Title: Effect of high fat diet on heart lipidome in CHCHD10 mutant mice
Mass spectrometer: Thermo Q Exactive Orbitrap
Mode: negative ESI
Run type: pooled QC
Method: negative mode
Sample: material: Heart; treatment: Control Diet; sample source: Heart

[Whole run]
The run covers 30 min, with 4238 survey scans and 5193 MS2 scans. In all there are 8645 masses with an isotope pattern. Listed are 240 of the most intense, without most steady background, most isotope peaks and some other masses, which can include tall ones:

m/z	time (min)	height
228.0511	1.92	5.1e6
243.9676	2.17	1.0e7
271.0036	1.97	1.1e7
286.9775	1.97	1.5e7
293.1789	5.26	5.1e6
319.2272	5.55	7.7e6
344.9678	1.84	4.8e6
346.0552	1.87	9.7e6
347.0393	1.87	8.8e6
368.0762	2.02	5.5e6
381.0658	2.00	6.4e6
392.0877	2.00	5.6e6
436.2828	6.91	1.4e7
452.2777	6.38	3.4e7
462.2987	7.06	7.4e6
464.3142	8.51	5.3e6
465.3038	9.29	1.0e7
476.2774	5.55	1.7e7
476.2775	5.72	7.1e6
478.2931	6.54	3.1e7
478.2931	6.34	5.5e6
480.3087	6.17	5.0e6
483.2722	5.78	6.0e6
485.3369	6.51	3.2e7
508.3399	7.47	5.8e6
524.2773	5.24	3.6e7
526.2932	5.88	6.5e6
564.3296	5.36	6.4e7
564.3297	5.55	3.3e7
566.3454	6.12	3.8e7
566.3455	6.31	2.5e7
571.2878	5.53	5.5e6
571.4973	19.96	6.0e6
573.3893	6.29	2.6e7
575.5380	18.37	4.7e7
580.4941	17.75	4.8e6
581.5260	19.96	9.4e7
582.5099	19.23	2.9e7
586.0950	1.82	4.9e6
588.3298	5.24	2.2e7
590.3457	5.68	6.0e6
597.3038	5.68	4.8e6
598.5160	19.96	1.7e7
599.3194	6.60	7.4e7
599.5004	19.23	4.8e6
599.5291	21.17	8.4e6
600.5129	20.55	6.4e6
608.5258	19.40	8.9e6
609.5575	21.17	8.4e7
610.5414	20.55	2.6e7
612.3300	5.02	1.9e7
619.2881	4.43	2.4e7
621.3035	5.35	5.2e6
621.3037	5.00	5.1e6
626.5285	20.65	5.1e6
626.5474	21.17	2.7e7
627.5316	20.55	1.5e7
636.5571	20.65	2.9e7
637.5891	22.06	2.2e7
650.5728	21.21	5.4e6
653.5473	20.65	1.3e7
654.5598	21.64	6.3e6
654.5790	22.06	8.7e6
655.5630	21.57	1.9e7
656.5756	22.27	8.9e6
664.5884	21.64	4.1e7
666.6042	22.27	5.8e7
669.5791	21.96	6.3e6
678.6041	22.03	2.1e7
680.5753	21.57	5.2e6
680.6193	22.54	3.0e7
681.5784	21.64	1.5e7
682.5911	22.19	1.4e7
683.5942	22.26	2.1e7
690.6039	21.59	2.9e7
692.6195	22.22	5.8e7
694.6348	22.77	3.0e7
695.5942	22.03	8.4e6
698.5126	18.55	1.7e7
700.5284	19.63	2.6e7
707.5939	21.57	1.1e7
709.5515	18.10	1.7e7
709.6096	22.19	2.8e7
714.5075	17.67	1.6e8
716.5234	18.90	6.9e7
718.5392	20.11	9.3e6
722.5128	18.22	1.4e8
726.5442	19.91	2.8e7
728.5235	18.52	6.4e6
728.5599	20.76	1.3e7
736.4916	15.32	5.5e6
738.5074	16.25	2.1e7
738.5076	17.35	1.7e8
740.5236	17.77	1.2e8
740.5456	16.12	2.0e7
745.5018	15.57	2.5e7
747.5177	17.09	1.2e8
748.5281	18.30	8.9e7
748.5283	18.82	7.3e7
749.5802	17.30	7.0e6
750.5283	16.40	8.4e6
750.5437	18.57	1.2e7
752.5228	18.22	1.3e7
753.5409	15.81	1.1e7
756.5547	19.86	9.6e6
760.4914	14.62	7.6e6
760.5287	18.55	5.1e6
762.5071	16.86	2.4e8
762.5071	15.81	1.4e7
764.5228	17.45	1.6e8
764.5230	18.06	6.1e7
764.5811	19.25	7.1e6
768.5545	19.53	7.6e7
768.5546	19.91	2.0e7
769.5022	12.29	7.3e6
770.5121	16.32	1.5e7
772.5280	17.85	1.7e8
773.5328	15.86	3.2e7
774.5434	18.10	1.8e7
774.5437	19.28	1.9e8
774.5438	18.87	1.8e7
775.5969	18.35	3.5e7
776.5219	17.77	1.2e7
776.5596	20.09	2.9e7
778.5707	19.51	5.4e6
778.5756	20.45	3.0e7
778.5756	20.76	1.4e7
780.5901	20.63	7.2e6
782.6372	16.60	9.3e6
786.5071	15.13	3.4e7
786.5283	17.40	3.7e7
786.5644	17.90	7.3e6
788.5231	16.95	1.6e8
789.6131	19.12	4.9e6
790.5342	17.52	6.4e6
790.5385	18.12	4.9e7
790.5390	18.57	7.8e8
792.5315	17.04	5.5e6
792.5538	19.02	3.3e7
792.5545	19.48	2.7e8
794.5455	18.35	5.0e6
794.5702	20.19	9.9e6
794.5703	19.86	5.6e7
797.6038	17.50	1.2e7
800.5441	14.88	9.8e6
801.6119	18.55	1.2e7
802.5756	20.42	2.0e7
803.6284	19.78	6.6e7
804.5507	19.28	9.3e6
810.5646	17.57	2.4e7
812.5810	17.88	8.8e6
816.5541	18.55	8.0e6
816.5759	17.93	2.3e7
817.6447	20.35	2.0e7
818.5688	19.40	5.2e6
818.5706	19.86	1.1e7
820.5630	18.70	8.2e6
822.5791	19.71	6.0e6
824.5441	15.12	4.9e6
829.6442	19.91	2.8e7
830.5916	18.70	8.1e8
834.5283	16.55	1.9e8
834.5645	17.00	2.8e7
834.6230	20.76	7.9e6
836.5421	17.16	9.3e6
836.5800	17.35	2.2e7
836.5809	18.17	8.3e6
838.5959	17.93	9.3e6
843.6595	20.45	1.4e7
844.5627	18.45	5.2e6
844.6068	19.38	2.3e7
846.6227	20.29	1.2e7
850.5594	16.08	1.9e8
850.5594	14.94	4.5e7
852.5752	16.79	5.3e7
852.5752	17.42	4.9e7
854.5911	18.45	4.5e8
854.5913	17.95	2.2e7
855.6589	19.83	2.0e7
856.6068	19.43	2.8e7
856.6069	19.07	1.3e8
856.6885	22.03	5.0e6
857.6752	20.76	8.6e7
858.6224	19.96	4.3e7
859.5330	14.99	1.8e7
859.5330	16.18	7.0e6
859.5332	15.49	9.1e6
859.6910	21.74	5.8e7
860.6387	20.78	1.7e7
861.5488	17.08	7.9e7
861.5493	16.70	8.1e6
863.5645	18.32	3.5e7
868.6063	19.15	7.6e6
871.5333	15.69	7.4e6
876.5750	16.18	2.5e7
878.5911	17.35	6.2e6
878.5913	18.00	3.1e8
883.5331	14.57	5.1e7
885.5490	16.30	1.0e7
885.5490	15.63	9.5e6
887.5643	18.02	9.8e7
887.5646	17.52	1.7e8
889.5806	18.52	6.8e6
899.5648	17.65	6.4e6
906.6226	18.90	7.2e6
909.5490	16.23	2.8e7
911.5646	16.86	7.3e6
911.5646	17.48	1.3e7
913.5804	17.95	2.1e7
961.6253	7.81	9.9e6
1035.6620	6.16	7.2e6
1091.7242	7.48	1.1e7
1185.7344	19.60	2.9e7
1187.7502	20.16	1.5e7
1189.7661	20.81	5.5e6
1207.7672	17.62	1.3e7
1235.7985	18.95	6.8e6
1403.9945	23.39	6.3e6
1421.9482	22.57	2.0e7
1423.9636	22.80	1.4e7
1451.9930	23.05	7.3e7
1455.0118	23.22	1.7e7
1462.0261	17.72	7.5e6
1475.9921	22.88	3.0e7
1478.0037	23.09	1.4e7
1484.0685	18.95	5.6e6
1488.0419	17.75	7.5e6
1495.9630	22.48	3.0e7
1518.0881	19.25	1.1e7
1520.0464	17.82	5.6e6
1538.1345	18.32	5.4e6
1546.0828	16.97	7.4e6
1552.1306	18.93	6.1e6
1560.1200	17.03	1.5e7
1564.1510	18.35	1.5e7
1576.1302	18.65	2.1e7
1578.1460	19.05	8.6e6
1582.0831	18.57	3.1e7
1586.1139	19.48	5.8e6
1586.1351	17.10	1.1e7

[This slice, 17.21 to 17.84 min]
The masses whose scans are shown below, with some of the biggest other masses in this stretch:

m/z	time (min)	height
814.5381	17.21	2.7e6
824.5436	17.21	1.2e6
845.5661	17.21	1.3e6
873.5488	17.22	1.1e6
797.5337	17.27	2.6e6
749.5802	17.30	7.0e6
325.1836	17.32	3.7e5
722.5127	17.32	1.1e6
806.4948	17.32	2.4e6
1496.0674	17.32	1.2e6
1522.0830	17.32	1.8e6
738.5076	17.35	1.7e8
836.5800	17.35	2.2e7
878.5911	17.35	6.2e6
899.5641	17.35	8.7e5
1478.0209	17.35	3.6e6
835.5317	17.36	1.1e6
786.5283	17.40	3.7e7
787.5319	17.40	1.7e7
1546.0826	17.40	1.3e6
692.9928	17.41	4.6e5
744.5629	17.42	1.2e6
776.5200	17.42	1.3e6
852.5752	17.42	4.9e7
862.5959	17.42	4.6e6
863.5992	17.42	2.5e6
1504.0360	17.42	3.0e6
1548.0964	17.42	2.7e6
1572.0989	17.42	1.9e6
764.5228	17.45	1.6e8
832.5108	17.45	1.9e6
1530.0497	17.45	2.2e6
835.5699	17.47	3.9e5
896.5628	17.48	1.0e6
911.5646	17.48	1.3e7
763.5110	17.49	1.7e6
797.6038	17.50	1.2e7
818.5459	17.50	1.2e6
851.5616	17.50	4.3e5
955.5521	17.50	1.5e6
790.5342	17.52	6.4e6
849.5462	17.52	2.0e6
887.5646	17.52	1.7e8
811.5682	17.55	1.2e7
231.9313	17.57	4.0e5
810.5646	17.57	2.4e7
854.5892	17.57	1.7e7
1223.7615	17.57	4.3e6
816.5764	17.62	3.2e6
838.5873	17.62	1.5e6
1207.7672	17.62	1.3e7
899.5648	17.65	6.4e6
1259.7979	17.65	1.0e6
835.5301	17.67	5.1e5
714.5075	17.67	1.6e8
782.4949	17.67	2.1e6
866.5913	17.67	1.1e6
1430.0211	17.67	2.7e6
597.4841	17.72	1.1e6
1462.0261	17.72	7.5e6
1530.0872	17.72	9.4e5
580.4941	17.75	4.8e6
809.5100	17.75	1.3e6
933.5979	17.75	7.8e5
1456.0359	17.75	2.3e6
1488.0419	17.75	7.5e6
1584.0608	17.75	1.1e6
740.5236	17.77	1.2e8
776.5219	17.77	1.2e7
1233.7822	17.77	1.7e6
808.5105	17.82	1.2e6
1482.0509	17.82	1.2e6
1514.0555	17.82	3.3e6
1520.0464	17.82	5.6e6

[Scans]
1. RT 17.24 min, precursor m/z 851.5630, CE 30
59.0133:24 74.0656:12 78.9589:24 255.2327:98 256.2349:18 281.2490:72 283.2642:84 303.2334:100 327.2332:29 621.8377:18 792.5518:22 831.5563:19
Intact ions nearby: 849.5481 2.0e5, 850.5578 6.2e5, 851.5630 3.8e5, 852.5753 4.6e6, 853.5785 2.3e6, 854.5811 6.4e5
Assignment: Likely the lipid PC 38:6 (C46H80NO8P, [M+HCOO]-). What was isolated is the M+1 isotope of that ion. Confidence 0.87.

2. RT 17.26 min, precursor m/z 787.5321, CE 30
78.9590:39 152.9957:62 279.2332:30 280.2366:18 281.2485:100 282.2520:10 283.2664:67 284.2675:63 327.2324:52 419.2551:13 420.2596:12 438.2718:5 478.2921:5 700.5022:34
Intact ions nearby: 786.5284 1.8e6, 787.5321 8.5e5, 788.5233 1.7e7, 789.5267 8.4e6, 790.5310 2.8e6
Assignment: Likely the lipid PS 36:2 (C42H78NO10P, [M-H]-). What was isolated is the M+1 isotope of that ion. Confidence 0.89.

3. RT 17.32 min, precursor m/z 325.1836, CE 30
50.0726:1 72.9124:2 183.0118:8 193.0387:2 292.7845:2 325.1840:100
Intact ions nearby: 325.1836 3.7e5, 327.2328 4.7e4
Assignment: Tentative composition C18H29O3S-. Confidence 0.51.
Structure candidates for C18H30O3S [M-H]-, most likely first: Dodecylbenzenesulfonic acid, CCCCCCCCCCCCc1ccc(S(=O)(=O)O)cc1, p=28%; other, p=72%
Peaks: 183.0118: C8H7O3S-; 325.1840: C18H29O3S- precursor

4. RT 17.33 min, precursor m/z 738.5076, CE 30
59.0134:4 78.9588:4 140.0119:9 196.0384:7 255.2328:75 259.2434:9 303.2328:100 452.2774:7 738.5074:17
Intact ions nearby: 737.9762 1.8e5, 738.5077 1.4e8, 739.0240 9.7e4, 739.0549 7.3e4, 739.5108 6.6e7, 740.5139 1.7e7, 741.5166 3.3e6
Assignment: PE 16:0_20:4, C41H74NO8P, [M-H]-; phosphatidylethanolamine by its class-specific fragments. Double-bond positions are not determined.
Peaks: 140.0119: C2H7NO4P-; 196.0384: C5H11NO5P-; 255.2328: C16H31O2-; 259.2434: C19H31-; 303.2328: C20H31O2-; 452.2774: C21H43NO7P-; 738.5074: C41H73NO8P- precursor

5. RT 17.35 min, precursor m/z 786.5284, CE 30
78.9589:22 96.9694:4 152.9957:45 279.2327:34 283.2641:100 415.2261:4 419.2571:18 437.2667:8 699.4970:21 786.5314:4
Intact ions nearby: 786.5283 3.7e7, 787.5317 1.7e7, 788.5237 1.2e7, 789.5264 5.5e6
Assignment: PS 18:0_18:2, C42H78NO10P, [M-H]-; phosphatidylserine by its class-specific fragments.
Peaks: 78.9589: O3P-; 152.9957: C3H6O5P-; 279.2327: C18H31O2-; 283.2641: C18H35O2-; 419.2571: C21H40O6P-; 437.2667: C21H42O7P-; 699.4970: C39H72O8P- (C3H5NO2 lost); 786.5314: C42H77NO10P- precursor

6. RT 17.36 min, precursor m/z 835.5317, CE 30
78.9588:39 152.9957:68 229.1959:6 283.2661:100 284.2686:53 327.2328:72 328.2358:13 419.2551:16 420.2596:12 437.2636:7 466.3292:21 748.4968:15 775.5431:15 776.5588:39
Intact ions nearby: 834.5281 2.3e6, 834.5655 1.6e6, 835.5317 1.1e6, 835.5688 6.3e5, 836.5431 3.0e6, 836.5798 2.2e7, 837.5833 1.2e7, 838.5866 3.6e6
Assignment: Ion formula C46H77NO10P-; adduct and structure open. What was isolated is the M+1 isotope of that ion.

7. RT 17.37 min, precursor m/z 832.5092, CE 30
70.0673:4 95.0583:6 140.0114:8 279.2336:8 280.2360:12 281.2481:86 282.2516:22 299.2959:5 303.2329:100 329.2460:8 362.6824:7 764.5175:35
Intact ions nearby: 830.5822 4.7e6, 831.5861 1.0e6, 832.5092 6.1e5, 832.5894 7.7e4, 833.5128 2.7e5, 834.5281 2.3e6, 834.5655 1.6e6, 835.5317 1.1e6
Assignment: Likely the lipid PE 38:5 (C43H76NO8P, [M-H+HCOONa]-). This ion alone may not settle the call. Confidence 0.85.
Peaks: 279.2336: C18H31O2-; 281.2481: C18H33O2-; 299.2959: C19H39O2-; 303.2329: C20H31O2-; 329.2460: C20H34NaO2-

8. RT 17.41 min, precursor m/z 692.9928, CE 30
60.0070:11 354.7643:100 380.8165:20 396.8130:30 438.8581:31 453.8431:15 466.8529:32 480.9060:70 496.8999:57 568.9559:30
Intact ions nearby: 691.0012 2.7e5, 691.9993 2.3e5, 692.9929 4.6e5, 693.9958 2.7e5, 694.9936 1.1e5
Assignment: Reads as inorganic or metal-containing ion. Confidence 0.80.

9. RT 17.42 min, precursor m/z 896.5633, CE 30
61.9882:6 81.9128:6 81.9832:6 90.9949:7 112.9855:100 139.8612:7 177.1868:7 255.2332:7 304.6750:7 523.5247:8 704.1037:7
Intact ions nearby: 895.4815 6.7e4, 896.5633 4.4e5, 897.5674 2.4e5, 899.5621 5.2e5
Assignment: Tentative composition C48H83NO12P-. This ion alone may not settle the call. Much of the strong signal is not assigned to this ion.

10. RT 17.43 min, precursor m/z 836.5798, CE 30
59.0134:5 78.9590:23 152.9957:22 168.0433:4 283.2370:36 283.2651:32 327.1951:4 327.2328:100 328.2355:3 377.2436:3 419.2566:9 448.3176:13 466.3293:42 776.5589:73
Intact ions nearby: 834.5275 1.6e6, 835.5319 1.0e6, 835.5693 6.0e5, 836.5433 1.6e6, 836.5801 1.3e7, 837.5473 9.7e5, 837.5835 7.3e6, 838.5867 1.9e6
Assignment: Tentatively the lipid PC O-38:6 (C46H82NO7P, [M+HCOO]-). Confidence 0.68.
Peaks: 59.0134: C2H3O2-; 78.9590: O3P-; 152.9957: C3H6O5P-; 327.2328: C22H31O2-; 419.2566: C21H40O6P-; 466.3293: C23H49NO6P-; 776.5589: C45H79NO7P- (C2H4O2 lost)

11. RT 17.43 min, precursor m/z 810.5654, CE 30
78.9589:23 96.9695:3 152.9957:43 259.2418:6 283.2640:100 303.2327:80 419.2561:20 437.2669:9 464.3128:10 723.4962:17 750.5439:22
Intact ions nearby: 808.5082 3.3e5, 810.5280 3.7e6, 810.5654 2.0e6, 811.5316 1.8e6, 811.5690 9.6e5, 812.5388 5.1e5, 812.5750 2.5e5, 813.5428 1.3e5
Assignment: Ion C45H81NO9P-, likely [M+HCOO]- of C44H80NO7P; structure open. This scan alone may not settle the call. Confidence 0.88. The spectrum may be mixed.
Peaks: 78.9589: O3P-; 152.9957: C3H6O5P-; 283.2640: C18H35O2-; 303.2327: C20H31O2-; 419.2561: C21H40O6P-; 437.2669: C21H42O7P-; 464.3128: C23H47NO6P-; 723.4962: C41H72O8P- (C4H9NO lost); 750.5439: C43H77NO7P- (C2H4O2 lost)

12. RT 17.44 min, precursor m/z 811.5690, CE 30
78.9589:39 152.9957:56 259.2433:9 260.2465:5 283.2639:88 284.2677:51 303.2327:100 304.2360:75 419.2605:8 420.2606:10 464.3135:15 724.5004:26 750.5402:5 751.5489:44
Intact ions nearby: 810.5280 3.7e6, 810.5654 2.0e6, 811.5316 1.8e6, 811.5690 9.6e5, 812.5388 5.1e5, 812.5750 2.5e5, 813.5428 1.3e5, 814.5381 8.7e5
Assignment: Likely the lipid PC O-36:5 (C44H80NO7P, [M+HCOO]-). What was isolated is the M+1 isotope of that ion. Confidence 0.88. The spectrum may be mixed.

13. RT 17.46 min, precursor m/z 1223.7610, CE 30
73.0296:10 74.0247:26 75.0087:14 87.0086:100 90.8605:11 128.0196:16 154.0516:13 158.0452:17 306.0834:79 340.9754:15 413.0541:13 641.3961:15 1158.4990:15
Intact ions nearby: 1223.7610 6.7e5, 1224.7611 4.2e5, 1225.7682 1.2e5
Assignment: No annotation.

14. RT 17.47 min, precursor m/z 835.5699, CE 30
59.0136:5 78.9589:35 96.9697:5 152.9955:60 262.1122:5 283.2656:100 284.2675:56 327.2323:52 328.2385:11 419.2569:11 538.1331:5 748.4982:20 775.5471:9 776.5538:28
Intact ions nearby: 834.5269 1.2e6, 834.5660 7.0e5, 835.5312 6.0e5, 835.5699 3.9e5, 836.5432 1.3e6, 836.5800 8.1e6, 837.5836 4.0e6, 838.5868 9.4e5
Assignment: Ion formula C47H81NO9P-; adduct and structure open. What was isolated is the M+1 isotope of that ion. The spectrum may be mixed.

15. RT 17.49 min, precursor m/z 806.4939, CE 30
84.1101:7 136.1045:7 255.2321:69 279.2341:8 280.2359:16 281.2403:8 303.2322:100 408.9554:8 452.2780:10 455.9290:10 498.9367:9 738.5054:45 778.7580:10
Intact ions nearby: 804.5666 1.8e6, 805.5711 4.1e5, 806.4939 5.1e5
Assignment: Appears at about the same time as scan 4, and the two masses fit one molecule, C41H74NO8P, as [M-H]- there and [M-H+HCOONa]- here. Likely the lipid PE 36:4 (C41H74NO8P, [M-H+HCOONa]-). This ion alone may not settle the call. Confidence 0.75.
Peaks: 255.2321: C16H31O2-; 303.2322: C20H31O2-

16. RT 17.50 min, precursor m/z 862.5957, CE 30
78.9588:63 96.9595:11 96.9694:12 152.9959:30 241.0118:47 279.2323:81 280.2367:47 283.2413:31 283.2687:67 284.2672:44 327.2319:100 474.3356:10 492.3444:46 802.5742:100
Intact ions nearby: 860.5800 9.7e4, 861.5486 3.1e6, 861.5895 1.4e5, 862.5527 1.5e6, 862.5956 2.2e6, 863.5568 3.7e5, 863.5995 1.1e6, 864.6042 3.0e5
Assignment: Likely the lipid PC O-40:7 (C48H84NO7P, [M+HCOO]-). Confidence 0.86.
Peaks: 78.9588: O3P-; 96.9694: H2O4P-; 152.9959: C3H6O5P-; 241.0118: C6H10O8P-; 279.2323: C18H31O2-; 327.2319: C22H31O2-; 474.3356: C25H49NO5P-; 492.3444: C25H51NO6P-; 802.5742: C47H81NO7P- (C2H4O2 lost)

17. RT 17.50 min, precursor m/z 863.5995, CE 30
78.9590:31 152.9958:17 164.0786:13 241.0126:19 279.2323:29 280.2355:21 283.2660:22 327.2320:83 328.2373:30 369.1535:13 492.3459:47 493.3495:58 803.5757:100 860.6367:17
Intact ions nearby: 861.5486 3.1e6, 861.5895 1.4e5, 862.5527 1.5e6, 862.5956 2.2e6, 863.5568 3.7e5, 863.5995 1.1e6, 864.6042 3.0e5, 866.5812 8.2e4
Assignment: Ion formula C49H85NO9P-; adduct and structure open. What was isolated is the M+1 isotope of that ion.

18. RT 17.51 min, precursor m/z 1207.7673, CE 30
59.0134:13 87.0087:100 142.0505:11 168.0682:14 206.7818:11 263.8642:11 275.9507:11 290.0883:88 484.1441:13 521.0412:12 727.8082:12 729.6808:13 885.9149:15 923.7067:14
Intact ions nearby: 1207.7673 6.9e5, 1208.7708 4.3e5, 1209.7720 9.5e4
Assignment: [M-H]- of C61H112N2O21; a weak lead is GM3 d18:1/20:0, CCCCCCCCCCCCCC=CC(O)C(COC1OC(CO)C(OC2OC(CO)C(O)C(OC3(C(=O)O)CC(O)C(NC(C)=O)C(C(O)C(O)CO)O3)C2O)C(O)C1O)NC(=O)CCCCCCCCCCCCCCCCCCC or something close to it. Confidence 0.50. Class: Sphingolipids.
Structure candidates for C61H112N2O21 [M-H]-, most likely first: GM3 d18:1/20:0, CCCCCCCCCCCCCC=CC(O)C(COC1OC(CO)C(OC2OC(CO)C(O)C(OC3(C(=O)O)CC(O)C(NC(C)=O)C(C(O)C(O)CO)O3)C2O)C(O)C1O)NC(=O)CCCCCCCCCCCCCCCCCCC, p=18%; GM3 d20:0/18:1, CCCCCCC=CCCCCCCCCCC(=O)NC(COC1OC(CO)C(OC2OC(CO)C(O)C(OC3(C(=O)O)CC(O)C(NC(C)=O)C(C(O)C(O)CO)O3)C2O)C(O)C1O)C(O)CCCCCCCCCCCCCCCCC, p=15%; GM3 d20:1/18:0, CCCCCCCCCCCCCCCC=CC(O)C(COC1OC(CO)C(OC2OC(CO)C(O)C(OC3(C(=O)O)CC(O)C(NC(C)=O)C(C(O)C(O)CO)O3)C2O)C(O)C1O)NC(=O)CCCCCCCCCCCCCCCCC, p=14%; GM3 d18:0/20:1, CCCCCCCCC=CCCCCCCCCCC(=O)NC(COC1OC(CO)C(OC2OC(CO)C(O)C(OC3(C(=O)O)CC(O)C(NC(C)=O)C(C(O)C(O)CO)O3)C2O)C(O)C1O)C(O)CCCCCCCCCCCCCCC, p=8%; other, p=45%
Peaks: 59.0134: C2H3O2-; 87.0087: C3H3O3-; 142.0505: C6H8NO3-; 290.0883: C11H16NO8-; 484.1441: C21H26NO12-; 727.8082: C52H103-; 729.6808: C51H87NO-•; 923.7067: C53H97NO11-•

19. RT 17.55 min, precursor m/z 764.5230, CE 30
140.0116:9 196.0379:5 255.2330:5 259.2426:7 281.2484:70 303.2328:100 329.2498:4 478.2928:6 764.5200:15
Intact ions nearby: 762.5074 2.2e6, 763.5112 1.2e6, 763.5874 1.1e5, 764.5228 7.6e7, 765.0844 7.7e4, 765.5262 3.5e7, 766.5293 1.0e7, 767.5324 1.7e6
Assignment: Comes out with scan 7, and the two masses fit one molecule, C43H76NO8P, as [M-H+HCOONa]- there and [M-H]- here. phosphatidylethanolamine; PE 18:1_20:4; C43H76NO8P; [M-H]-. Chain lengths come from the fragments; sn-positions and double-bond positions are open.
Peaks: 140.0116: C2H7NO4P-; 196.0379: C5H11NO5P-; 255.2330: C16H31O2-; 259.2426: C19H31-; 281.2484: C18H33O2-; 303.2328: C20H31O2-; 478.2928: C23H45NO7P-; 764.5200: C43H75NO8P- precursor

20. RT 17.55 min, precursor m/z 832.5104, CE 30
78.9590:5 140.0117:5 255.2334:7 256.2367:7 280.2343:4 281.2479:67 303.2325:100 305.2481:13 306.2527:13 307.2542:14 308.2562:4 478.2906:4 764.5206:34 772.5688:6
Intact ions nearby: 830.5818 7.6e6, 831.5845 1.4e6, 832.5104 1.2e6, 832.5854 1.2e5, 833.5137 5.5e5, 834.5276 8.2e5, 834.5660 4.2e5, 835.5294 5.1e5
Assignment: Likely the lipid PE 38:5 (C43H76NO8P, [M-H+HCOONa]-). This ion alone may not settle the call. Confidence 0.89.
Peaks: 78.9590: O3P-; 255.2334: C16H31O2-; 281.2479: C18H33O2-; 303.2325: C20H31O2-; 305.2481: C20H33O2-; 478.2906: C21H46NNaO7P-

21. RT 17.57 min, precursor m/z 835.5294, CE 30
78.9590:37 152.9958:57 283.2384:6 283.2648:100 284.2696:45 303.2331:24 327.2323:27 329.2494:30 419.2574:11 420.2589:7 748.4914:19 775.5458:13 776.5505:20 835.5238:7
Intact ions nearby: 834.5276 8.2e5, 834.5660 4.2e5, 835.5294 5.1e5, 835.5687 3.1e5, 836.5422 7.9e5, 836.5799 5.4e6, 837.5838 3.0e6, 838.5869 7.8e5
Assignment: Ion formula C46H77NO10P-; adduct and structure open. Confidence 0.93. Class: Glycerophospholipids. What was isolated is the M+1 isotope of that ion.

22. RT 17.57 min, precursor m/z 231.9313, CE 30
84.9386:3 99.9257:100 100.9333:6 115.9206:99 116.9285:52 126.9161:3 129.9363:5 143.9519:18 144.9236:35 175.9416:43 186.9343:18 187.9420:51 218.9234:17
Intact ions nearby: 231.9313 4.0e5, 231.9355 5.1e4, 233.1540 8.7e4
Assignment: Reads as inorganic or metal-containing ion. Confidence 0.80.

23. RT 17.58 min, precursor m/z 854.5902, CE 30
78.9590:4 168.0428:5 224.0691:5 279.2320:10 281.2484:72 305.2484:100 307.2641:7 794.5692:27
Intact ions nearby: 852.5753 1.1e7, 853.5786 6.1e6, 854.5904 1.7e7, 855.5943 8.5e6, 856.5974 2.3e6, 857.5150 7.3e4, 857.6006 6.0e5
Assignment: Fragments are those of a phosphatidylcholine. Mass fits PC 18:1_20:3, C46H84NO8P, as [M+HCOO]-. Chain lengths come from the fragments; sn-positions and double-bond positions are open.
Peaks: 168.0428: C4H11NO4P-; 224.0691: C7H15NO5P-; 279.2320: C18H31O2-; 281.2484: C18H33O2-; 305.2484: C20H33O2-; 307.2641: C20H35O2-; 794.5692: C45H81NO8P- (C2H4O2 lost)

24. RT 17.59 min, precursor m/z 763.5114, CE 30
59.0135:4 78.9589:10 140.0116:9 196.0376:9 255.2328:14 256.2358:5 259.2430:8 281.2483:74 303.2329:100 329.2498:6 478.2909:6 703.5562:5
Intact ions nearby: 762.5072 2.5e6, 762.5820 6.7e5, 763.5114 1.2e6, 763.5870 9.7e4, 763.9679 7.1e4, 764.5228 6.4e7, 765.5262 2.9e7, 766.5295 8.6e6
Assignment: Likely the lipid PE 38:6 (C43H74NO8P, [M-H]-). What was isolated is the M+1 isotope of that ion. Confidence 0.87.

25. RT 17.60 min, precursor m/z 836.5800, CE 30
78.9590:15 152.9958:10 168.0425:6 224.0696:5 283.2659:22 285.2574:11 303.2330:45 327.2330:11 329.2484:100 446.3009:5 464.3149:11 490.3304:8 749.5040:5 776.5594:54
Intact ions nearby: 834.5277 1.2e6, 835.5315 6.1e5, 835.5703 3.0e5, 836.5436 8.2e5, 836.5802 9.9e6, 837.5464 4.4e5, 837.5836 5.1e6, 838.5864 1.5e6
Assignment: Tentatively the lipid PC O-38:6 (C46H82NO7P, [M+HCOO]-). Confidence 0.53.
Peaks: 78.9590: O3P-; 152.9958: C3H6O5P-; 168.0425: C4H11NO4P-; 224.0696: C7H15NO5P-; 303.2330: C20H31O2-; 327.2330: C22H31O2-; 329.2484: C22H33O2-; 464.3149: C23H47NO6P-; 490.3304: C25H49NO6P-; 776.5594: C45H79NO7P- (C2H4O2 lost)

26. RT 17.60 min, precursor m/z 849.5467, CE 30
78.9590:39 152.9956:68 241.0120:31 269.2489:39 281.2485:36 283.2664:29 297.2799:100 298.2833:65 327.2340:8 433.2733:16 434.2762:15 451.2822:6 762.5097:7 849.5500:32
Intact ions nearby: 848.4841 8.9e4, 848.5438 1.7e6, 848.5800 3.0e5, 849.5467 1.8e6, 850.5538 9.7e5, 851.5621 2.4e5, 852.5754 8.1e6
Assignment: The fragments point to phosphatidylinositol: PI 17:0_18:1, C44H83O13P, [M-H]-.
Peaks: 78.9590: O3P-; 152.9956: C3H6O5P-; 241.0120: C6H10O8P-; 269.2489: C17H33O2-; 281.2485: C18H33O2-; 297.2799: C19H37O2-; 451.2822: C22H44O7P-; 849.5500: C44H82O13P- precursor

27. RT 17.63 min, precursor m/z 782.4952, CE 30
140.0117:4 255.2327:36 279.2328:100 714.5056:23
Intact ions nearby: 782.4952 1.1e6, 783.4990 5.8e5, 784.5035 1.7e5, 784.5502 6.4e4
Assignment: Likely the lipid PE 34:2 (C39H74NO8P, [M-H+HCOONa]-). This ion alone may not settle the call. Confidence 0.88.
Peaks: 255.2327: C16H31O2-; 279.2328: C18H31O2-

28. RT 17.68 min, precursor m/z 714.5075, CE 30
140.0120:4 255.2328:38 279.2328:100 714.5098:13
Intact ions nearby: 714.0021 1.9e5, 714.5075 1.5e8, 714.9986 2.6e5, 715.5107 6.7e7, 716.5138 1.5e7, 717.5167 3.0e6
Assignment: Elutes with scan 27, and together they fit one molecule, C39H74NO8P, as [M-H+HCOONa]- there and [M-H]- here. Fragments are those of a phosphatidylethanolamine. Mass fits PE 16:0_18:2, C39H74NO8P, as [M-H]-.
Peaks: 140.0120: C2H7NO4P-; 255.2328: C16H31O2-; 279.2328: C18H31O2-; 714.5098: C39H73NO8P- precursor

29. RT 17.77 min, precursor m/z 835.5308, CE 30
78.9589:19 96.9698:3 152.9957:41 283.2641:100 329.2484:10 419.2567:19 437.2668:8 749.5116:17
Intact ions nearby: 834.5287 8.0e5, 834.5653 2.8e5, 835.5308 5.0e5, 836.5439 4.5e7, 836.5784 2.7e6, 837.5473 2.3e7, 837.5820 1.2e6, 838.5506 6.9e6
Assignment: Tentative composition C46H77NO10P-. What was isolated is the M+1 isotope of that ion. Confidence 0.74.

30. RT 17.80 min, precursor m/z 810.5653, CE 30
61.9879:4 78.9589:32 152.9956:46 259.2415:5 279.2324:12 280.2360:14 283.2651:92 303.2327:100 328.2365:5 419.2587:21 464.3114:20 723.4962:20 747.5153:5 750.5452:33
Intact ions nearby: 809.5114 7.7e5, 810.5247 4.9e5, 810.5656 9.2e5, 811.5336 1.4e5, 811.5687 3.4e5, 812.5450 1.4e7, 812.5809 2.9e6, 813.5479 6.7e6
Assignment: Ion formula C45H81NO9P-; adduct and structure open. Confidence 0.97. Class: Glycerophospholipids. This scan alone may not settle the call.
Peaks: 78.9589: O3P-; 152.9956: C3H6O5P-; 279.2324: C18H31O2-; 303.2327: C20H31O2-; 419.2587: C28H35O3-; 723.4962: C41H72O8P- (C4H9NO lost); 750.5452: C43H77NO7P- (C2H4O2 lost)

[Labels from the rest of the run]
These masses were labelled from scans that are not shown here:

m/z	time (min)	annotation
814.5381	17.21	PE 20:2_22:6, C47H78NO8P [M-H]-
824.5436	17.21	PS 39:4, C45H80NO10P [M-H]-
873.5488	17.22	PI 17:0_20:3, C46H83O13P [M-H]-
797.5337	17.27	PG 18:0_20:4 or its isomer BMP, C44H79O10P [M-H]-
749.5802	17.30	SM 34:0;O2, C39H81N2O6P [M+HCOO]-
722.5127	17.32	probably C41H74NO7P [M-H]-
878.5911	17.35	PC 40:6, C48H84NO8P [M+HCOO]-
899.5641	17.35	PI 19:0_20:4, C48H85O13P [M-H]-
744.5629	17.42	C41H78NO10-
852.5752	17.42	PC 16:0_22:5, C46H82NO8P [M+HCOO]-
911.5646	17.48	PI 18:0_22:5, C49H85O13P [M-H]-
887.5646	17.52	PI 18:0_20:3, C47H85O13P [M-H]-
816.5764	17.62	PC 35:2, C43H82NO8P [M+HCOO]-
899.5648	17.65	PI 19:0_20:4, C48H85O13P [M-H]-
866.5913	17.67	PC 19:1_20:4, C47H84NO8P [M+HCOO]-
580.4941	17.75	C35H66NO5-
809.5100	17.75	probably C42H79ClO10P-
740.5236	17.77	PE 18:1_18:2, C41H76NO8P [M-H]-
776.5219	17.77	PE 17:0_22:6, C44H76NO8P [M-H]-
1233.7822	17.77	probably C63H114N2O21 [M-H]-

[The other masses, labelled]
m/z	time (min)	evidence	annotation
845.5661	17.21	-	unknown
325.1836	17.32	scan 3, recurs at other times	tentatively C18H29O3S- (perhaps background, or a peak's tail)
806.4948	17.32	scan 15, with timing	probably [M-H+HCOONa]- of the molecule that gives 738.5076 (PE 16:0_20:4)
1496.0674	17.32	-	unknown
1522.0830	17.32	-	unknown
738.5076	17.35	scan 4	PE 16:0_20:4, C41H74NO8P [M-H]-
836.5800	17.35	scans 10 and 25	tentatively PC O-38:6, C46H82NO7P [M+HCOO]-
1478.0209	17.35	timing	probably [2M-H]- of the molecule that gives 738.5076 (PE 16:0_20:4)
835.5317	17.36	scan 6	perhaps an isotope peak of C46H77NO10P-
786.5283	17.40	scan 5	PS 18:0_18:2, C42H78NO10P [M-H]-
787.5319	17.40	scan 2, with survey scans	probably an isotope peak of 786.5283
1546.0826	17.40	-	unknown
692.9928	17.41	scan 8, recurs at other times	probably an inorganic or metal-containing ion (perhaps background, or a peak's tail)
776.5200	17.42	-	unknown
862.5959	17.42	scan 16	likely PC O-40:7, C48H84NO7P [M+HCOO]-
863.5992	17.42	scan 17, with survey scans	probably an isotope peak of 862.5959
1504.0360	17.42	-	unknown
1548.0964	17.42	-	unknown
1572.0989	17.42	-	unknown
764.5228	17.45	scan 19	PE 18:1_20:4, C43H76NO8P [M-H]-
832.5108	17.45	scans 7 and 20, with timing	probably [M-H+HCOONa]- of the molecule that gives 764.5228 (PE 18:1_20:4)
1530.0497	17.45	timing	probably [2M-H]- of the molecule that gives 764.5228 (PE 18:1_20:4)
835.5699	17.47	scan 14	perhaps an isotope peak of C47H81NO9P-
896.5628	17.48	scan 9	tentatively C48H83NO12P- (the spectrum may be mixed)
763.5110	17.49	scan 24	perhaps an isotope peak of C43H73NO8P-
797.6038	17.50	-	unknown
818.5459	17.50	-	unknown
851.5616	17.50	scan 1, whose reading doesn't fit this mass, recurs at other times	unknown (perhaps background, or a peak's tail)
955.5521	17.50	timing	probably [M-H+HCOONa]- of the molecule that gives 887.5646 (PI 18:0_20:3)
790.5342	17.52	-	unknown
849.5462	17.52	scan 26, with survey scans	probably an isotope peak of 848.5440, and not the ion that its scan alone suggests
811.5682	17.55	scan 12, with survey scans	probably an isotope peak of 810.5646
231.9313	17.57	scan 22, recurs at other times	probably an inorganic or metal-containing ion (perhaps background, or a peak's tail)
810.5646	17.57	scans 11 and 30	probably C44H80NO7P [M+HCOO]- (the spectrum may be mixed)
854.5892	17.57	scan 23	PC 18:1_20:3, C46H84NO8P [M+HCOO]-
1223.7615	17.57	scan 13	unknown
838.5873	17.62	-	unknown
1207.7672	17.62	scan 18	tentatively GM3 d18:1/20:0 or an isomer, C61H112N2O21 [M-H]-
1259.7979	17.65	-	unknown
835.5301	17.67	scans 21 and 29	perhaps an isotope peak of C46H77NO10P-
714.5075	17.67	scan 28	PE 16:0_18:2, C39H74NO8P [M-H]-
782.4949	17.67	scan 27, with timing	probably [M-H+HCOONa]- of the molecule that gives 714.5075 (PE 16:0_18:2)
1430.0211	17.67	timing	probably [2M-H]- of the molecule that gives 714.5075 (PE 16:0_18:2)
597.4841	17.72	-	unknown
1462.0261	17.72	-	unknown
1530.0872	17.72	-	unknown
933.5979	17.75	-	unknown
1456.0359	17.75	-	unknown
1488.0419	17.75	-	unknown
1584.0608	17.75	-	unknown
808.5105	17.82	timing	probably [M-H+HCOONa]- of the molecule that gives 740.5236 (PE 18:1_18:2)
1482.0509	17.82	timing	probably [2M-H]- of the molecule that gives 740.5236 (PE 18:1_18:2)
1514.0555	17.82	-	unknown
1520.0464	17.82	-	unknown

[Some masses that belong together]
- At 17.35 min, 3 masses probably come from one molecule, PE 16:0_20:4 (C41H74NO8P): 738.5076 [M-H]-, 806.4948 [M-H+HCOONa]- and 1478.0209 [2M-H]-.
- At 17.45 min, 3 masses probably come from one molecule, PE 18:1_20:4 (C43H76NO8P): 764.5228 [M-H]-, 832.5108 [M-H+HCOONa]- and 1530.0497 [2M-H]-.
- At 17.52 min, 2 masses probably come from one molecule, PI 18:0_20:3 (C47H85O13P): 887.5646 [M-H]- and 955.5521 [M-H+HCOONa]-.
- At 17.67 min, 3 masses probably come from one molecule, PE 16:0_18:2 (C39H74NO8P): 714.5075 [M-H]-, 782.4949 [M-H+HCOONa]- and 1430.0211 [2M-H]-.
- At 17.77 min, 3 masses probably come from one molecule, PE 18:1_18:2 (C41H76NO8P): 740.5236 [M-H]-, 808.5105 [M-H+HCOONa]- and 1482.0509 [2M-H]-.